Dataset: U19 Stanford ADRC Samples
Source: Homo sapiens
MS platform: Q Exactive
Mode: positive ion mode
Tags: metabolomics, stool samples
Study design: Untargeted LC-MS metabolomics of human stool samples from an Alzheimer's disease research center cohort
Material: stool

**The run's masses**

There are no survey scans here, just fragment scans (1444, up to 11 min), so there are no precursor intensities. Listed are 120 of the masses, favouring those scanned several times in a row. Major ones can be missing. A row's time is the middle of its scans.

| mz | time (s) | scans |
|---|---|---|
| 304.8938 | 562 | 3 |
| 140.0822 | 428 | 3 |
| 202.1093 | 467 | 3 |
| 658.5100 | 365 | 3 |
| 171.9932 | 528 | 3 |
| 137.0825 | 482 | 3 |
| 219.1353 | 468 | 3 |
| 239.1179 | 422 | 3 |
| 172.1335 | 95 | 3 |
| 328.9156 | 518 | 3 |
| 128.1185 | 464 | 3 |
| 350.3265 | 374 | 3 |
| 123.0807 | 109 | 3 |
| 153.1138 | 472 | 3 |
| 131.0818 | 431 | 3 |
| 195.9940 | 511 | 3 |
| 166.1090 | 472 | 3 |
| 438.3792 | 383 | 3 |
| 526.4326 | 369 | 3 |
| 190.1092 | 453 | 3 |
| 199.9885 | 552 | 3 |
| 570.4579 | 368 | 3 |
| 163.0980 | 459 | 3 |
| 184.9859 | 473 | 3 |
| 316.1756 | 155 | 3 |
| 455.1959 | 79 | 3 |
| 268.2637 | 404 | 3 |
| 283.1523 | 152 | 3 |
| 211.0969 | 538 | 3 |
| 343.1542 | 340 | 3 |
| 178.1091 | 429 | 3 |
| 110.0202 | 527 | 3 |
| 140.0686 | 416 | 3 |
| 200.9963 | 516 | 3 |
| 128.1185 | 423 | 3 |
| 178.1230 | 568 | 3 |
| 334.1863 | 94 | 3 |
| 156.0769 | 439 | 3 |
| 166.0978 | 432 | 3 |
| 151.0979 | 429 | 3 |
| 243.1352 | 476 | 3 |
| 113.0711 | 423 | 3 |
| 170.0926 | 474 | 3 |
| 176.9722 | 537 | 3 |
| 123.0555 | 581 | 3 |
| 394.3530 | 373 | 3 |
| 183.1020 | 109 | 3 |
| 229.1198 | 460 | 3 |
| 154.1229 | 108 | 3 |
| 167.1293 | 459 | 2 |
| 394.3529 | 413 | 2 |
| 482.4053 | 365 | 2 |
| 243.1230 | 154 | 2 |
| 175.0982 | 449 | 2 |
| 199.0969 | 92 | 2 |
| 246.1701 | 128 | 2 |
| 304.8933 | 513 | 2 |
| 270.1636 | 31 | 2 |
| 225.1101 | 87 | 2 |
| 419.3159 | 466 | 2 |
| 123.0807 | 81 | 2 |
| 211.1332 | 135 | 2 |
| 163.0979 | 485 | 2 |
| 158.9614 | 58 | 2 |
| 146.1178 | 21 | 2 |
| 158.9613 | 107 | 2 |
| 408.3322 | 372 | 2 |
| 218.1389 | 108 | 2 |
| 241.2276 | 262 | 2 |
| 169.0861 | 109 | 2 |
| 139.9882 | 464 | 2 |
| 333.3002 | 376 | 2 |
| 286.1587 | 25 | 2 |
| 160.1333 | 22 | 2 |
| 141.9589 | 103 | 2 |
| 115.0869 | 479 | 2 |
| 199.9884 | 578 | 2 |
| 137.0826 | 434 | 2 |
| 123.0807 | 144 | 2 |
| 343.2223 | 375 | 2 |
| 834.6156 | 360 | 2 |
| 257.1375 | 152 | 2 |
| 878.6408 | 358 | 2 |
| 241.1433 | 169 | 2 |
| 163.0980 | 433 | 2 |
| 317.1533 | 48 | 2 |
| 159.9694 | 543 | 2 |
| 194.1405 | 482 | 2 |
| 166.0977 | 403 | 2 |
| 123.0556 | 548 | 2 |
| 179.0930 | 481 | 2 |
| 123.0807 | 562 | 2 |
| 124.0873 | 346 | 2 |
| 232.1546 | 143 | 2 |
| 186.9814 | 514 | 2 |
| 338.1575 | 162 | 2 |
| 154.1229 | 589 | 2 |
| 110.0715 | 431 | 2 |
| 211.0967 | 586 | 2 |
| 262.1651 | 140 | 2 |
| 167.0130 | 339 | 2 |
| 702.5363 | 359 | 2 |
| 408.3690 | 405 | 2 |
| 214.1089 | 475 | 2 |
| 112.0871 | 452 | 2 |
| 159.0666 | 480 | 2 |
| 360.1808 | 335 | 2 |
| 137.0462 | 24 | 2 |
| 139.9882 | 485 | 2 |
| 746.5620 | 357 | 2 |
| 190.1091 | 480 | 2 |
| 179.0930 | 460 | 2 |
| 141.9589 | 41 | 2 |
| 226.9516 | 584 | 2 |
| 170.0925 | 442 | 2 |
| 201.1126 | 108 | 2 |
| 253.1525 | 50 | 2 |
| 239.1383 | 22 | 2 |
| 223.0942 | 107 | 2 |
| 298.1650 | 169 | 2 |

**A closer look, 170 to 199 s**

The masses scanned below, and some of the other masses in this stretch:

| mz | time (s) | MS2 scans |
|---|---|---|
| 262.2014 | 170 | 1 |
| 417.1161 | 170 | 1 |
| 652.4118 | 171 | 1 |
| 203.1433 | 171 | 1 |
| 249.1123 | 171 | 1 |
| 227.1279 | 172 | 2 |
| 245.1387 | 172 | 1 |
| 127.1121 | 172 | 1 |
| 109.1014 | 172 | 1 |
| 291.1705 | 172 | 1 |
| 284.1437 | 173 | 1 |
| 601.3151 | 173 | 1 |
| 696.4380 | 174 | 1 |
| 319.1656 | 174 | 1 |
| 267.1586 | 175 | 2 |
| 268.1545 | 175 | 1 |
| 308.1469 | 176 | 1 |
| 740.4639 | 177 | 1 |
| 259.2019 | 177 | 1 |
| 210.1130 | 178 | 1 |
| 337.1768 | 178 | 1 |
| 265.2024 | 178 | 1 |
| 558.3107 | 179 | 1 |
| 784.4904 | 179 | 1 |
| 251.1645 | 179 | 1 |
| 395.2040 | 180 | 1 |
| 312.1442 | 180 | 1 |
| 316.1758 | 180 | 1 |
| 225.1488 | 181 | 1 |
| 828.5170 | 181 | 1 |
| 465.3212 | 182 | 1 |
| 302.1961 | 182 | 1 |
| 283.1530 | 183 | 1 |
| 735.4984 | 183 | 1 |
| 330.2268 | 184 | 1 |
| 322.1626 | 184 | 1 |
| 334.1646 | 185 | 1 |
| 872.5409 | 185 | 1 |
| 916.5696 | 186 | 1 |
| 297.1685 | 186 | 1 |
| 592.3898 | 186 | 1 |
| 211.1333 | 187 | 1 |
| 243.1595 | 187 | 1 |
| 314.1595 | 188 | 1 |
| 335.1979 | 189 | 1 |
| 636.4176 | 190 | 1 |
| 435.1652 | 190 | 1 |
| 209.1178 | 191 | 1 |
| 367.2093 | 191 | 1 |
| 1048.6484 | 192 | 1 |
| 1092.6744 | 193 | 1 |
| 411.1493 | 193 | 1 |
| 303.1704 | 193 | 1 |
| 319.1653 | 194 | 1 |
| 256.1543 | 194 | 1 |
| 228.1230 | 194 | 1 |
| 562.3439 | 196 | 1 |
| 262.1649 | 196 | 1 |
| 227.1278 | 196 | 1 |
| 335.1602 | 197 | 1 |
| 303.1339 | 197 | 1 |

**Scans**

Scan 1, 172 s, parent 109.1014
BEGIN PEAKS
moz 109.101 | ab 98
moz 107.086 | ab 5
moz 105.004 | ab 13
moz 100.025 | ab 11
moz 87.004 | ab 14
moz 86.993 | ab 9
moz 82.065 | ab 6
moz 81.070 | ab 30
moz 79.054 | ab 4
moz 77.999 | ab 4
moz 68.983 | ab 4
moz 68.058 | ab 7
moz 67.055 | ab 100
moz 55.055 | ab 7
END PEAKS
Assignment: Ion formula C8H13+; adduct and structure open.
Peaks: 109.101 C8H13+ precursor; 81.070 C6H9+ (C2H4 lost); 79.054 C6H7+ (C2H6 lost); 67.055 C5H7+ (C3H6 lost); 55.055 C4H7+ (C4H6 lost)

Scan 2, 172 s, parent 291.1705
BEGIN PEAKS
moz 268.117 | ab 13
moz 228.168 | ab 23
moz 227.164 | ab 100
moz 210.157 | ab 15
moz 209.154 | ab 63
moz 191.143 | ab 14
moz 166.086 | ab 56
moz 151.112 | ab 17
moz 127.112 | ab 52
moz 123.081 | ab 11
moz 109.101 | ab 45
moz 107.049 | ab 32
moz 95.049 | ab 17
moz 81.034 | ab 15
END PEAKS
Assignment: Best ion formula, uncertain: C16H23N2O3+.
Peaks: 209.154 C13H21O2+ (C3H2N2O lost); 191.143 C13H19O+; 166.086 C9H12NO2+; 151.112 C10H15O+; 127.112 C8H15O+; 123.081 C8H11O+; 109.101 C8H13+; 107.049 C7H7O+; 95.049 C6H7O+; 81.034 C5H5O+

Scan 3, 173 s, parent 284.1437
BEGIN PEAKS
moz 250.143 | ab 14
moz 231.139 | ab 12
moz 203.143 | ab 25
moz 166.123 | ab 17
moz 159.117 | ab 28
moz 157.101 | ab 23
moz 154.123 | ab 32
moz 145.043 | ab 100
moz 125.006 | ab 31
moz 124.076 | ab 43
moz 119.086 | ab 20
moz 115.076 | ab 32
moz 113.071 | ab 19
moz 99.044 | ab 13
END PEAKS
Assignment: Small ions: 166.123 C10H16NO+, 159.117 C12H15+, 154.123 C9H16NO+, 124.076 C7H10NO+, 119.086 C9H11+, 115.076 C6H11O2+, 113.071 C5H9N2O+, 99.044 C5H7O2+. No formula scored well. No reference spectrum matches.

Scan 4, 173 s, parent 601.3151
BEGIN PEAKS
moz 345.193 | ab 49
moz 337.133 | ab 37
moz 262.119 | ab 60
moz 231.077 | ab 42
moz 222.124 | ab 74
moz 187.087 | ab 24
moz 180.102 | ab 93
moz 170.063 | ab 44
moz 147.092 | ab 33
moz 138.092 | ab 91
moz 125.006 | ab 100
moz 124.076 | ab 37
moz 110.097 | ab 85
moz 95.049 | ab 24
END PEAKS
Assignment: Small ions: 147.092 C9H11N2+, 138.092 C8H12NO+, 124.076 C7H10NO+, 110.097 C7H12N+, 95.049 C6H7O+. No formula scored well. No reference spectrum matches.

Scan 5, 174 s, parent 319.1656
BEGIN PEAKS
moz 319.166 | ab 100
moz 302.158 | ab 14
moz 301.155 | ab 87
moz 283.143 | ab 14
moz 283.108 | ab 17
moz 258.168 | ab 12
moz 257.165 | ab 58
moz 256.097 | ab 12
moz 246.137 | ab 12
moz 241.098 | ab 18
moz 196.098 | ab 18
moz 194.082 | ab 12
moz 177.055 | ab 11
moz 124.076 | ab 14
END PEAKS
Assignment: C17H23N2O4+; most likely C17H22N2O4 as [M+H]+. No structure assigned.
Peaks: 319.166 C17H23N2O4+ precursor; 301.155 C17H21N2O3+ (H2O lost); 257.165 C16H21N2O+ (CH2O3 lost); 256.097 C15H14NO3+; 246.137 C14H18N2O2+•; 241.098 C14H13N2O2+; 196.098 C10H14NO3+; 194.082 C10H12NO3+; 177.055 C10H9O3+; 124.076 C7H10NO+

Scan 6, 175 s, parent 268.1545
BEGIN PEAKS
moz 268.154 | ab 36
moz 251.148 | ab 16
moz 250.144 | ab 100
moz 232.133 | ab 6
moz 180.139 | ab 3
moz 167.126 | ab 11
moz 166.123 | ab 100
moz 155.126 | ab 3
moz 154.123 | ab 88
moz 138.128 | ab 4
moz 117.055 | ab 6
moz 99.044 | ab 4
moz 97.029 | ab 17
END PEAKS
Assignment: C14H22NO4+; most likely C14H21NO4 as [M+H]+. No structure assigned.
Peaks: 268.154 C14H22NO4+ precursor; 250.144 C14H20NO3+ (H2O lost); 232.133 C14H18NO2+ (2 H2O lost); 166.123 C10H16NO+; 154.123 C9H16NO+; 138.128 C9H16N+; 117.055 C5H9O3+; 97.029 C5H5O2+

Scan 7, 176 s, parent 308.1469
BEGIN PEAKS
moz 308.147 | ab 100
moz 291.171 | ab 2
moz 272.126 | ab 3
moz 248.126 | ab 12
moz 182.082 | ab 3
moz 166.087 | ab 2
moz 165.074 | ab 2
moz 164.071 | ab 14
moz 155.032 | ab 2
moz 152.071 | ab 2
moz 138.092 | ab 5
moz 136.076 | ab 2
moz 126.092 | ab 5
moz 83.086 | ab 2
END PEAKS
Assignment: Best ion formula, uncertain: C14H23NNaO5+.
Peaks: 308.147 C14H23NNaO5+ precursor; 248.126 C12H19NNaO3+ (C2H4O2 lost); 182.082 C9H12NO3+; 166.087 C9H12NO2+; 164.071 C9H10NO2+; 155.032 C5H8NaO4+; 152.071 C8H10NO2+; 138.092 C8H12NO+; 136.076 C8H10NO+; 126.092 C7H12NO+; 83.086 C6H11+

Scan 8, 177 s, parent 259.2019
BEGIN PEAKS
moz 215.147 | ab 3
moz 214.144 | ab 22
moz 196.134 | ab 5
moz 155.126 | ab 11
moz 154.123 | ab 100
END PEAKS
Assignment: Best ion formula, uncertain: C13H27N2O3+. Likely class: Carboxylic acids and derivatives.
Peaks: 214.144 C11H20NO3+ (C2H7N lost); 196.134 C11H18NO2+; 154.123 C9H16NO+
Ranked candidates for C13H23NO3 [M+NH4]+: 2-[1-[(butanoylamino)methyl]cyclohexyl]acetic acid, CCCC(=O)NCC1(CC(=O)O)CCCCC1: 49%; 2-[1-[(2-methylpropanoylamino)methyl]cyclohexyl]acetic acid, CC(C)C(=O)NCC1(CC(=O)O)CCCCC1: 3%; something else: 48%

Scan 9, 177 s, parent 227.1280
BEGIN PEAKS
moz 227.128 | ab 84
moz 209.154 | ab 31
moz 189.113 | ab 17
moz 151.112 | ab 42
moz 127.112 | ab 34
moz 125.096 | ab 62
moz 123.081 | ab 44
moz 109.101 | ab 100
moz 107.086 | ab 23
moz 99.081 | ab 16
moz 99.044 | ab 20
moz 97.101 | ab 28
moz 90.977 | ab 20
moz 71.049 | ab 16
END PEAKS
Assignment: Ion formula C12H19O4+; adduct and structure open.
Peaks: 227.128 C12H19O4+ precursor; 189.113 C9H17O4+ (C3H2 lost); 151.112 C10H15O+ (C2H4O3 lost); 127.112 C8H15O+; 125.096 C8H13O+; 123.081 C8H11O+; 109.101 C8H13+; 107.086 C8H11+; 99.081 C6H11O+; 99.044 C5H7O2+; 97.101 C7H13+; 71.049 C4H7O+

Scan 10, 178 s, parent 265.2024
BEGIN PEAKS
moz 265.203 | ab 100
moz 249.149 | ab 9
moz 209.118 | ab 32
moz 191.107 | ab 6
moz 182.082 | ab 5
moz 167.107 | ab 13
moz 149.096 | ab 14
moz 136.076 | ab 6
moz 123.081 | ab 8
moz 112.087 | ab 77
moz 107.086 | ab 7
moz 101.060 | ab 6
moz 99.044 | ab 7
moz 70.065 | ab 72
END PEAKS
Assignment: Small ions: 136.076 C8H10NO+, 112.087 C5H10N3+, 70.065 C4H8N+. No formula scored well. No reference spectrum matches.

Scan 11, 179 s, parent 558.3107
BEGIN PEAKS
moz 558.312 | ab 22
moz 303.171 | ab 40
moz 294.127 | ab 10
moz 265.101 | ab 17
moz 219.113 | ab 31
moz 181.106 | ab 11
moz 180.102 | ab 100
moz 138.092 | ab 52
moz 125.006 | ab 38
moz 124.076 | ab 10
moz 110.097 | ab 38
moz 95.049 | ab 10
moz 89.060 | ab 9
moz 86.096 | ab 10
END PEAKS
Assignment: Small ions: 138.092 C8H12NO+, 124.076 C7H10NO+, 110.097 C7H12N+, 95.049 C6H7O+, 89.060 C4H9O2+, 86.096 C5H12N+. No formula scored well. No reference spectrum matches.

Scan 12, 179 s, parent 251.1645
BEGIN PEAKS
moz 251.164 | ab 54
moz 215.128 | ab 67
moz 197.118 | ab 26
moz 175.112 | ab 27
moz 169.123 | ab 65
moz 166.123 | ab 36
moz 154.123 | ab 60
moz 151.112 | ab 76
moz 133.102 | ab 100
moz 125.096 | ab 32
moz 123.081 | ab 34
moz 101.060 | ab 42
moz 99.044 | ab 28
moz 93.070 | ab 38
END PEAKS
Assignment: Ion formula C15H23O3+; adduct and structure open.
Peaks: 251.164 C15H23O3+ precursor; 197.118 C11H17O3+ (C4H6 lost); 175.112 C12H15O+ (C3H8O2 lost); 169.123 C10H17O2+ (C5H6O lost); 151.112 C10H15O+; 133.102 C10H13+; 125.096 C8H13O+; 123.081 C8H11O+; 101.060 C5H9O2+; 99.044 C5H7O2+; 93.070 C7H9+

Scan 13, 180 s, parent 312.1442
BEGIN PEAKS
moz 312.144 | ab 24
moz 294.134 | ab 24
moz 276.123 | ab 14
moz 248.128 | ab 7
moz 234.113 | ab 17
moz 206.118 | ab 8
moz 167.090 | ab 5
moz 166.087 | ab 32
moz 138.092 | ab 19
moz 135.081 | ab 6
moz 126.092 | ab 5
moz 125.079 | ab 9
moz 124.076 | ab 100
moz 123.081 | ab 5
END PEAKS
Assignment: Ion formula C15H22NO6+; adduct and structure open.
Peaks: 312.144 C15H22NO6+ precursor; 294.134 C15H20NO5+ (H2O lost); 276.123 C15H18NO4+ (2 H2O lost); 248.128 C14H18NO3+ (CH2O2 + H2O lost); 234.113 C13H16NO3+ (C2H6O3 lost); 206.118 C12H16NO2+; 166.087 C9H12NO2+; 138.092 C8H12NO+; 135.081 C9H11O+; 126.092 C7H12NO+; 124.076 C7H10NO+; 123.081 C8H11O+

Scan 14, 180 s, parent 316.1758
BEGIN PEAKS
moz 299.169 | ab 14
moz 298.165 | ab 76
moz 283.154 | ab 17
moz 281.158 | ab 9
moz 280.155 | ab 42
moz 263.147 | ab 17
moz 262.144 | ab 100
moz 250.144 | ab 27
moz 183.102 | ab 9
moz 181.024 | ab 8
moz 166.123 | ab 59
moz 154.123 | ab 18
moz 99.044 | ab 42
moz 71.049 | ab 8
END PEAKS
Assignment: Ion formula C15H26NO6+; adduct and structure open.
Peaks: 298.165 C15H24NO5+ (H2O lost); 280.155 C15H22NO4+ (2 H2O lost); 262.144 C15H20NO3+ (3 H2O lost); 250.144 C14H20NO3+; 183.102 C10H15O3+; 166.123 C10H16NO+; 154.123 C9H16NO+; 99.044 C5H7O2+; 71.049 C4H7O+

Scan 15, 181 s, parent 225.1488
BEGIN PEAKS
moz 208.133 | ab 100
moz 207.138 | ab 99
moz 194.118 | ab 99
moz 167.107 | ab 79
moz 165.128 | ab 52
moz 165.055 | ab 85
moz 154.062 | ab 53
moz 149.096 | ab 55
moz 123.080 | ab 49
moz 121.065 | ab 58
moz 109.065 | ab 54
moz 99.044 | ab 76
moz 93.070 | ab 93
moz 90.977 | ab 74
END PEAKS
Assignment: C13H21O3+; most likely C13H20O3 as [M+H]+. No structure assigned.
Peaks: 207.138 C13H19O2+ (H2O lost); 167.107 C10H15O2+ (C3H6O lost); 165.128 C11H17O+ (C2H4O2 lost); 154.062 C8H10O3+•; 149.096 C10H13O+ (C3H8O2 lost); 123.080 C8H11O+; 121.065 C8H9O+; 109.065 C7H9O+; 99.044 C5H7O2+; 93.070 C7H9+

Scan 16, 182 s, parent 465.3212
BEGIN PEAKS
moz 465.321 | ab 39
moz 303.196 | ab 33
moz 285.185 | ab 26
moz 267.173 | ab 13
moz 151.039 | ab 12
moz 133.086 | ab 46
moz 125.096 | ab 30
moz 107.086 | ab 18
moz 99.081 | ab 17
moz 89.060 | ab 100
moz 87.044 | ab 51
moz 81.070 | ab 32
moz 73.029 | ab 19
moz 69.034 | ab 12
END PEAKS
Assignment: Tentatively Ecdysone, CC(C(O)CCC(C)(C)O)C1CCC2(O)C3=CC(=O)C4CC(O)C(O)CC4(C)C3CCC12C (C27H44O6, [M+H]+).
Peaks: 465.321 C27H45O6+ precursor; 303.196 C19H27O3+; 151.039 C8H7O3+; 125.096 C8H13O+; 107.086 C8H11+; 99.081 C6H11O+; 87.044 C4H7O2+; 81.070 C6H9+; 73.029 C3H5O2+; 69.034 C4H5O+
Ranked candidates for C27H44O6 [M+H]+: Ecdysone, CC(C(O)CCC(C)(C)O)C1CCC2(O)C3=CC(=O)C4CC(O)C(O)CC4(C)C3CCC12C: 57%; 2-Deoxy-20-hydroxyecdysone, CC(C)(O)CCC(O)C(C)(O)C1CCC2(O)C3=CC(=O)C4CC(O)CCC4(C)C3CCC12C: 8%; CC(C)(O)CCC(O)C(CO)C1CCC2(O)C3=CC(=O)C4CC(O)CCC4(C)C3CCC12C: 4%; something else: 31%

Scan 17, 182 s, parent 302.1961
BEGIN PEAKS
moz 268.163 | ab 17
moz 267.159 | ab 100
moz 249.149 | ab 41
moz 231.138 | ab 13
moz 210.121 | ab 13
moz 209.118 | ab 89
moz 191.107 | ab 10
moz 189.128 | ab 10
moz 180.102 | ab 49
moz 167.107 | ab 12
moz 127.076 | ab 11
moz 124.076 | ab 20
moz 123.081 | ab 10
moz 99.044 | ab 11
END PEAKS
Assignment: Ion formula C15H28NO5+; adduct and structure open.
Peaks: 267.159 C15H23O4+ (H2O + NH3 lost); 249.149 C15H21O3+ (2 H2O + NH3 lost); 231.138 C15H19O2+; 209.118 C12H17O3+; 191.107 C12H15O2+; 189.128 C13H17O+; 167.107 C10H15O2+; 127.076 C7H11O2+; 123.081 C8H11O+; 99.044 C5H7O2+

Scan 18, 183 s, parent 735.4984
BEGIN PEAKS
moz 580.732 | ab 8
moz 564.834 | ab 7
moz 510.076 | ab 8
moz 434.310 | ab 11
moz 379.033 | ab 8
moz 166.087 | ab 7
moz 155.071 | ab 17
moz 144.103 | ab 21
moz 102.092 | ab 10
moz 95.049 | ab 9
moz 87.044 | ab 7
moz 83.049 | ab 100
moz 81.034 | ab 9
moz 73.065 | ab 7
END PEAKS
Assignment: Small ions: 166.087 C9H12NO2+, 155.071 C8H11O3+, 144.103 C7H14NO2+, 102.092 C5H12NO+, 95.049 C6H7O+, 87.044 C4H7O2+, 83.049 C5H7O+, 81.034 C5H5O+, 73.065 C4H9O+. No formula scored well. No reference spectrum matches.

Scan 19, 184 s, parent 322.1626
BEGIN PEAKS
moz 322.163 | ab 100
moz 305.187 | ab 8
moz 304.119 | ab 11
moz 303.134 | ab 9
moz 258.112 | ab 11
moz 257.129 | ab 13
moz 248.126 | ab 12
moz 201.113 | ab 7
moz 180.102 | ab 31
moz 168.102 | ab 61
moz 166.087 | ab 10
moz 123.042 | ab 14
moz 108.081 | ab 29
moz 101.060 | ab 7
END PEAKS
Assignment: Tentatively Rinderine, CC(C)C(O)(C(=O)OCC1=CCN2CCC(O)C12)C(C)O (C15H25NO5, [M+Na]+).
Peaks: 322.163 C15H25NNaO5+ precursor; 248.126 C12H19NNaO3+ (C3H6O2 lost); 201.113 C10H17O4+; 180.102 C10H14NO2+; 168.102 C9H14NO2+; 166.087 C9H12NO2+; 123.042 C5H8NaO2+; 108.081 C7H10N+; 101.060 C5H9O2+
Ranked candidates for C15H25NO5 [M+Na]+: Rinderine, CC(C)C(O)(C(=O)OCC1=CCN2CCC(O)C12)C(C)O: 57%; Isolycopsamine, CC(C)C(O)(C(=O)OC1CCN2CC=C(CO)C12)C(C)O: 4%; something else: 39%

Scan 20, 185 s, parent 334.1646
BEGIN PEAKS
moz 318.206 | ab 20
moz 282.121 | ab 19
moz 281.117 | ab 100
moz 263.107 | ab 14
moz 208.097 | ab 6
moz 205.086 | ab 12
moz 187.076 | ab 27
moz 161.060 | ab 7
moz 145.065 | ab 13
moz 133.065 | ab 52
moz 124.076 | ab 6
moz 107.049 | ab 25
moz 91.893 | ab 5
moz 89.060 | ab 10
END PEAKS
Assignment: C18H24NO5+; most likely C18H20O5 as [M+NH4]+. No structure assigned.
Peaks: 281.117 C18H17O3+ (2 H2O + NH3 lost); 263.107 C18H15O2+; 208.097 C11H14NO3+; 205.086 C12H13O3+; 187.076 C12H11O2+; 161.060 C10H9O2+; 145.065 C10H9O+; 133.065 C9H9O+; 107.049 C7H7O+

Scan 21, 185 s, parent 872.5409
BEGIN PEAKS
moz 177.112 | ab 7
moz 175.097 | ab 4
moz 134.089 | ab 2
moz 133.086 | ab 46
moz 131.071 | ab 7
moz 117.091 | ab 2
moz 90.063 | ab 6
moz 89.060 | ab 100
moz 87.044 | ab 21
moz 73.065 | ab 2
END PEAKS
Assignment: Likely OCCOCCOCCOCCOCCOCCOCCOCCOCCOCCOCCOCCOCCOCCOCCOCCOCCOCCOCCO (C38H78O20, [M+NH4]+). Likely class: Organooxygen compounds.
Peaks: 177.112 C8H17O4+ (piece *CCOCCOCCOCCO); 133.086 C6H13O3+ (piece *CCOCCOCCO); 131.071 C6H11O3+; 89.060 C4H9O2+ (piece *CCOCCO); 87.044 C4H7O2+
Ranked candidates for C38H78O20 [M+NH4]+: OCCOCCOCCOCCOCCOCCOCCOCCOCCOCCOCCOCCOCCOCCOCCOCCOCCOCCOCCO: 73%; something else: 27%

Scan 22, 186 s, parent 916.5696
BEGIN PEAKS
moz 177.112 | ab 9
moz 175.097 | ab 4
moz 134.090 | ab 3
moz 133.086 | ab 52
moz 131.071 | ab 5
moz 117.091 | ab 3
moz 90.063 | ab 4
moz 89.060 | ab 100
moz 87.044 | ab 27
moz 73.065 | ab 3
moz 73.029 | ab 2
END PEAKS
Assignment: Likely OCCOCCOCCOCCOCCOCCOCCOCCOCCOCCOCCOCCOCCOCCOCCOCCOCCOCCOCCOCCO (C40H82O21, [M+NH4]+). Likely class: Organooxygen compounds.
Peaks: 177.112 C8H17O4+ (piece *CCOCCOCCOCCO); 133.086 C6H13O3+ (piece *CCOCCOCCO); 131.071 C6H11O3+; 89.060 C4H9O2+ (piece *CCOCCO); 87.044 C4H7O2+
Ranked candidates for C40H82O21 [M+NH4]+: OCCOCCOCCOCCOCCOCCOCCOCCOCCOCCOCCOCCOCCOCCOCCOCCOCCOCCOCCOCCO: 77%; something else: 23%

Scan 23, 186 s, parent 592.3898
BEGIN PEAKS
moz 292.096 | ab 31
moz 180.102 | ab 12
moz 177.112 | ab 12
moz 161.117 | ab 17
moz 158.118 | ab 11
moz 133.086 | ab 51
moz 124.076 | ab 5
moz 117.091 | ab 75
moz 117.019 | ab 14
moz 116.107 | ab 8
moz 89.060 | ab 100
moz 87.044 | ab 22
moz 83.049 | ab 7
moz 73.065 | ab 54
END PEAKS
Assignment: Tentatively CCOCCOCCOCCOCCOCCOCCOCCOCCOCCOCCOCCOCCO (C26H54O13, [M+NH4]+). Likely class: Organooxygen compounds.
Peaks: 180.102 C10H14NO2+; 177.112 C8H17O4+; 161.117 C8H17O3+; 158.118 C8H16NO2+; 133.086 C6H13O3+; 117.091 C6H13O2+; 117.019 C4H5O4+; 89.060 C4H9O2+; 87.044 C4H7O2+; 83.049 C5H7O+; 73.065 C4H9O+
Ranked candidates for C26H54O13 [M+NH4]+: CCOCCOCCOCCOCCOCCOCCOCCOCCOCCOCCOCCOCCO: 58%; something else: 42%

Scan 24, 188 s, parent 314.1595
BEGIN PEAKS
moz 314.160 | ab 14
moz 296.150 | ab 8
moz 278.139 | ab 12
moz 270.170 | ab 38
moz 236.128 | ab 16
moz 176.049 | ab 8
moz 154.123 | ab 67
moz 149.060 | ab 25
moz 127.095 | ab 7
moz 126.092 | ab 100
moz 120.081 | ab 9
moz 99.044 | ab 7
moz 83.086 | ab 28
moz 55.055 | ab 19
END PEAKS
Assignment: C15H24NO6+; most likely C15H23NO6 as [M+H]+. No structure assigned.
Peaks: 314.160 C15H24NO6+ precursor; 296.150 C15H22NO5+ (H2O lost); 278.139 C15H20NO4+ (2 H2O lost); 270.170 C14H24NO4+ (CO2 lost); 236.128 C13H18NO3+ (C2H6O3 lost); 154.123 C9H16NO+; 149.060 C9H9O2+; 126.092 C7H12NO+; 120.081 C8H10N+; 99.044 C5H7O2+; 83.086 C6H11+; 55.055 C4H7+

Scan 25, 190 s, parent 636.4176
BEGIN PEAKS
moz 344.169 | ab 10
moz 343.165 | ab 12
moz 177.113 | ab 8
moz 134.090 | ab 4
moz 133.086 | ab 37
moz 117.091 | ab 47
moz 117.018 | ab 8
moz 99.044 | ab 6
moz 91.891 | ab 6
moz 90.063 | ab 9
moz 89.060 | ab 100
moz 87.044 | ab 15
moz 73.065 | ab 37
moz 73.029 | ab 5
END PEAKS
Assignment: Tentatively CCOCCOCCOCCOCCOCCOCCOCCOCCOCCOCCOCCOCCOCCO (C28H58O14, [M+NH4]+). Likely class: Organooxygen compounds.
Peaks: 177.113 C8H17O4+; 133.086 C6H13O3+; 117.091 C6H13O2+; 117.018 C4H5O4+; 99.044 C5H7O2+; 89.060 C4H9O2+; 87.044 C4H7O2+; 73.065 C4H9O+; 73.029 C3H5O2+
Ranked candidates for C28H58O14 [M+NH4]+: CCOCCOCCOCCOCCOCCOCCOCCOCCOCCOCCOCCOCCOCCO: 65%; something else: 35%

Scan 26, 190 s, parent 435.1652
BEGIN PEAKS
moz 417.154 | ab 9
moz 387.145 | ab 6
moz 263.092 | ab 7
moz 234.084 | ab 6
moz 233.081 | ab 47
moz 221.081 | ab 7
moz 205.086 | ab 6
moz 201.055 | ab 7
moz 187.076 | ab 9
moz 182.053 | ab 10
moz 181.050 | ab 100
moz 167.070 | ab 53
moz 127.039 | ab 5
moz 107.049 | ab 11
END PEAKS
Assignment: C22H27O9+; most likely C22H26O9 as [M+H]+. No structure assigned. Likely class: Furanoid lignans.
Peaks: 417.154 C22H25O8+ (H2O lost); 387.145 C21H23O7+ (CH4O2 lost); 263.092 C14H15O5+; 233.081 C13H13O4+; 221.081 C12H13O4+; 205.086 C12H13O3+; 201.055 C12H9O3+; 187.076 C12H11O2+; 181.050 C9H9O4+; 167.070 C9H11O3+; 127.039 C6H7O3+; 107.049 C7H7O+
Ranked candidates for C22H26O9 [M+H]+: Ciwujiatone, COc1cc(C(=O)C2COC(c3cc(OC)c(O)c(OC)c3)C2CO)cc(OC)c1O: 45%; COc1cc(C2OCC3C2COC3(O)c2cc(OC)c(O)c(OC)c2)cc(OC)c1O (in silico): 3%; something else: 52%

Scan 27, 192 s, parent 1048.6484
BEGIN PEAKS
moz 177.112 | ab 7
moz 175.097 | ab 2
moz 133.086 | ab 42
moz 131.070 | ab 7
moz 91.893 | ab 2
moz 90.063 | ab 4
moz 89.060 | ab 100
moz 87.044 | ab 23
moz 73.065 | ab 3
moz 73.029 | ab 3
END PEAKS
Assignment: Tentatively OCCOCCOCCOCCOCCOCCOCCOCCOCCOCCOCCOCCOCCOCCOCCOCCOCCOCCOCCOCCOCCOCCOCCO (C46H94O24, [M+NH4]+).
Peaks: 177.112 C8H17O4+; 133.086 C6H13O3+; 131.070 C6H11O3+; 89.060 C4H9O2+; 87.044 C4H7O2+
Ranked candidates for C46H94O24 [M+NH4]+: OCCOCCOCCOCCOCCOCCOCCOCCOCCOCCOCCOCCOCCOCCOCCOCCOCCOCCOCCOCCOCCOCCOCCO: 66%; something else: 34%

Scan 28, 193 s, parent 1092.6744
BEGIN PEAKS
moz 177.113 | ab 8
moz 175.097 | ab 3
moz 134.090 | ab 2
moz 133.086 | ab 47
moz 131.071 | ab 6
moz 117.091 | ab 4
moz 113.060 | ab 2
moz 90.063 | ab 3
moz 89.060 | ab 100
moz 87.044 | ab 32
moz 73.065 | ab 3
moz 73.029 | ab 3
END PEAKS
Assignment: Likely OCCOCCOCCOCCOCCOCCOCCOCCOCCOCCOCCOCCOCCOCCOCCOCCOCCOCCOCCOCCOCCOCCOCCOCCO (C48H98O25, [M+NH4]+).
Peaks: 177.113 C8H17O4+ (piece *CCOCCOCCOCCO); 133.086 C6H13O3+ (piece *CCOCCOCCO); 131.071 C6H11O3+; 89.060 C4H9O2+ (piece *CCOCCO); 87.044 C4H7O2+
Ranked candidates for C48H98O25 [M+NH4]+: OCCOCCOCCOCCOCCOCCOCCOCCOCCOCCOCCOCCOCCOCCOCCOCCOCCOCCOCCOCCOCCOCCOCCOCCO: 70%; something else: 30%

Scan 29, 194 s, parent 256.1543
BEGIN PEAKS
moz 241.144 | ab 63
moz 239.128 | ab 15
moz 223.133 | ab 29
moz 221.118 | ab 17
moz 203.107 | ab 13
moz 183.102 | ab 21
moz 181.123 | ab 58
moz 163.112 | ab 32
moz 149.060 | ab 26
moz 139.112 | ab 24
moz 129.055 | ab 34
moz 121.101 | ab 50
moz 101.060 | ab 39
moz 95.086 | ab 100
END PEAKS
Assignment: Ion formula C13H22NO4+; adduct and structure open. A better scan would help confirm this.
Peaks: 239.128 C13H19O4+ (NH3 lost); 221.118 C13H17O3+ (H2O + NH3 lost); 203.107 C13H15O2+ (2 H2O + NH3 lost); 183.102 C10H15O3+ (C3H7NO lost); 181.123 C11H17O2+ (C2H5NO2 lost); 163.112 C11H15O+ (C2H7NO3 lost); 139.112 C9H15O+; 129.055 C6H9O3+; 121.101 C9H13+; 101.060 C5H9O2+; 95.086 C7H11+

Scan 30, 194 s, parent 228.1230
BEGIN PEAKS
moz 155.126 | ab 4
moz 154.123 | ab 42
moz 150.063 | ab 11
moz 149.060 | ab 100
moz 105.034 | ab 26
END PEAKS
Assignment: Ion formula C11H18NO4+; adduct and structure open. Likely class: Benzene and substituted derivatives.
Peaks: 154.123 C9H16NO+ (C2H2O3 lost); 149.060 C9H9O2+; 105.034 C7H5O+

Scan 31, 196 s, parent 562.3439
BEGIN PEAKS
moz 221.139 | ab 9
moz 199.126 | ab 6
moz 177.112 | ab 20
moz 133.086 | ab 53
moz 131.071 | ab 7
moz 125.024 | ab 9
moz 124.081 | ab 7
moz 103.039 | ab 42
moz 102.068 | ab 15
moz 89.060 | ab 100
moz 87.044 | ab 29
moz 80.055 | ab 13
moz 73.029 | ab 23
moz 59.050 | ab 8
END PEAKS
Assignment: C24H52NO13+; most likely C24H48O13 as [M+NH4]+. No structure assigned. Likely class: Carboxylic acids and derivatives.
Peaks: 221.139 C10H21O5+; 177.112 C8H17O4+; 133.086 C6H13O3+; 131.071 C6H11O3+; 125.024 C6H5O3+; 103.039 C4H7O3+; 89.060 C4H9O2+; 87.044 C4H7O2+; 73.029 C3H5O2+; 59.050 C3H7O+
Ranked candidates for C24H48O13 [M+NH4]+: CCOC(=O)COCCOCCOCCOCCOCCOCCOCCOCCOCCOCCO (in silico): 19%; COC(=O)CCOCCOCCOCCOCCOCCOCCOCCOCCOCCOCCO: 3%; something else: 78%

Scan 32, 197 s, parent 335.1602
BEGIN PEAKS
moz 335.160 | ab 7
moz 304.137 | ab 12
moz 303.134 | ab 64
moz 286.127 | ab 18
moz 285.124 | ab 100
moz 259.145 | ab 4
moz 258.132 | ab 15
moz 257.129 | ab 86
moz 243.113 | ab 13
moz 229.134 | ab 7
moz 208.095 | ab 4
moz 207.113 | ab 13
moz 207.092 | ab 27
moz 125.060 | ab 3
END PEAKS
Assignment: C17H23N2O5+; most likely C17H22N2O5 as [M+H]+. No structure assigned.
Peaks: 335.160 C17H23N2O5+ precursor; 303.134 C16H19N2O4+ (CH4O lost); 285.124 C16H17N2O3+; 259.145 C15H19N2O2+ (C2H4O3 lost); 257.129 C15H17N2O2+ (C2H6O3 lost); 243.113 C14H15N2O2+ (C3H8O3 lost); 229.134 C14H17N2O+; 207.113 C11H15N2O2+; 207.092 C14H11N2+

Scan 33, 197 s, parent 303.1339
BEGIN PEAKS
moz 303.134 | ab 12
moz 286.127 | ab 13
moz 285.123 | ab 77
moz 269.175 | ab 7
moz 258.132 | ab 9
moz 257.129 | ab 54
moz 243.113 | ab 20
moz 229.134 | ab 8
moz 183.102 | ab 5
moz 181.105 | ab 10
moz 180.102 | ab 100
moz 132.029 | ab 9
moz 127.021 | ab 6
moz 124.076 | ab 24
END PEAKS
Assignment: Ion formula C16H19N2O4+; adduct and structure open.
Peaks: 303.134 C16H19N2O4+ precursor; 285.123 C16H17N2O3+ (H2O lost); 257.129 C15H17N2O2+ (CH2O2 lost); 243.113 C14H15N2O2+ (C2H4O2 lost); 229.134 C14H17N2O+ (C2H2O3 lost); 183.102 C10H15O3+; 180.102 C10H14NO2+; 132.029 C4H6NO4+; 124.076 C7H10NO+

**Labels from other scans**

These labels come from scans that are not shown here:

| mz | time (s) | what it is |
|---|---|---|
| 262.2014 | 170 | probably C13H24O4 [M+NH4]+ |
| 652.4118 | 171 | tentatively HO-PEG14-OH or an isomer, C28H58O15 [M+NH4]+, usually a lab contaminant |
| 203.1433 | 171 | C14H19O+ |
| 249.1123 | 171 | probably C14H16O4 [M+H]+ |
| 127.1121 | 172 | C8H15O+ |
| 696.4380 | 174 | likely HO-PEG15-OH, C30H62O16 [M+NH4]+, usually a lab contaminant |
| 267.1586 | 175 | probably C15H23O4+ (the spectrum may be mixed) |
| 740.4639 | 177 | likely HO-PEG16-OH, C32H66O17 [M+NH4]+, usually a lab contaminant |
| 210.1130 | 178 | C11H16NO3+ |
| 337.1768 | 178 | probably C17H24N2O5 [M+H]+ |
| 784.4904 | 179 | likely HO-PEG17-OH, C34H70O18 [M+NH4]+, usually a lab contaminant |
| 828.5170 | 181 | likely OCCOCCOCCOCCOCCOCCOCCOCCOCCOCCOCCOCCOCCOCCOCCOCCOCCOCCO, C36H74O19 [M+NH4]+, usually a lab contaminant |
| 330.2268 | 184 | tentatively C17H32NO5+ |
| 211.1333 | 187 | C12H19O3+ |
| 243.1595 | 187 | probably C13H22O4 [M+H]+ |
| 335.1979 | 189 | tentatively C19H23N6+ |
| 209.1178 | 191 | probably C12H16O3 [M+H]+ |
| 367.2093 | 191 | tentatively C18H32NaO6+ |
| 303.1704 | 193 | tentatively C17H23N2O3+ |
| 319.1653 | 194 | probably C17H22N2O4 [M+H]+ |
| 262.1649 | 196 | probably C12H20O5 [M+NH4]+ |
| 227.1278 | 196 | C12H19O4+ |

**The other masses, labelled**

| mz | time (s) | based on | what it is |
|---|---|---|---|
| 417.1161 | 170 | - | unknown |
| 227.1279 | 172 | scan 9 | C12H19O4+ |
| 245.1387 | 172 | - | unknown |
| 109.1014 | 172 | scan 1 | C8H13+ |
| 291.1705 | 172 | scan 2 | tentatively C16H23N2O3+ |
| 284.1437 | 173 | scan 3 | unknown |
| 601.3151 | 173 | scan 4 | unknown |
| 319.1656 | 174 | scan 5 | probably C17H22N2O4 [M+H]+ |
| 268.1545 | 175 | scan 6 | probably C14H21NO4 [M+H]+ |
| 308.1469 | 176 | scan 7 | tentatively C14H23NNaO5+ |
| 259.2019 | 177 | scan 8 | tentatively C13H27N2O3+ |
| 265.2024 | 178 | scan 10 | unknown |
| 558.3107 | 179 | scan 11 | unknown |
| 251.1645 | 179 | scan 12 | C15H23O3+ |
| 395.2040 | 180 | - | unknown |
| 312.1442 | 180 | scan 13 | C15H22NO6+ |
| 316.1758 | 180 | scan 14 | C15H26NO6+ |
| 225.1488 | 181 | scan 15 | probably C13H20O3 [M+H]+ |
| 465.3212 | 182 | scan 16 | tentatively Ecdysone, C27H44O6 [M+H]+ |
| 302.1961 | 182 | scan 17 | C15H28NO5+ |
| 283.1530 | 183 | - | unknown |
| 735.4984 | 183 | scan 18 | unknown |
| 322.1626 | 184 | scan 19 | tentatively Rinderine, C15H25NO5 [M+Na]+ |
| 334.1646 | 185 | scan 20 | probably C18H20O5 [M+NH4]+ |
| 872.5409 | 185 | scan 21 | likely OCCOCCOCCOCCOCCOCCOCCOCCOCCOCCOCCOCCOCCOCCOCCOCCOCCOCCOCCO, C38H78O20 [M+NH4]+, usually a lab contaminant |
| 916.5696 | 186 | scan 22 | likely OCCOCCOCCOCCOCCOCCOCCOCCOCCOCCOCCOCCOCCOCCOCCOCCOCCOCCOCCOCCO, C40H82O21 [M+NH4]+, usually a lab contaminant |
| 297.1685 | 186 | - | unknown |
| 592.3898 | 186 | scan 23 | tentatively CCOCCOCCOCCOCCOCCOCCOCCOCCOCCOCCOCCOCCO, C26H54O13 [M+NH4]+, usually a lab contaminant |
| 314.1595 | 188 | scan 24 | probably C15H23NO6 [M+H]+ |
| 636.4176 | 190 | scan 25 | tentatively CCOCCOCCOCCOCCOCCOCCOCCOCCOCCOCCOCCOCCOCCO, C28H58O14 [M+NH4]+, usually a lab contaminant |
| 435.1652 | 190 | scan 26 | probably C22H26O9 [M+H]+ |
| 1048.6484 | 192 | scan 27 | tentatively OCCOCCOCCOCCOCCOCCOCCOCCOCCOCCOCCOCCOCCOCCOCCOCCOCCOCCOCCOCCOCCOCCOCCO, C46H94O24 [M+NH4]+, usually a lab contaminant |
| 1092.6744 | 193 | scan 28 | likely OCCOCCOCCOCCOCCOCCOCCOCCOCCOCCOCCOCCOCCOCCOCCOCCOCCOCCOCCOCCOCCOCCOCCOCCO, C48H98O25 [M+NH4]+, usually a lab contaminant |
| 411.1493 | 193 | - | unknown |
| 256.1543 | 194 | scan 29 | probably C13H22NO4+ |
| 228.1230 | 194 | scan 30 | C11H18NO4+ |
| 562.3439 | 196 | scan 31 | probably C24H48O13 [M+NH4]+ |
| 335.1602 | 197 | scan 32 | probably C17H22N2O5 [M+H]+ |
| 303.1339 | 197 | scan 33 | C16H19N2O4+ |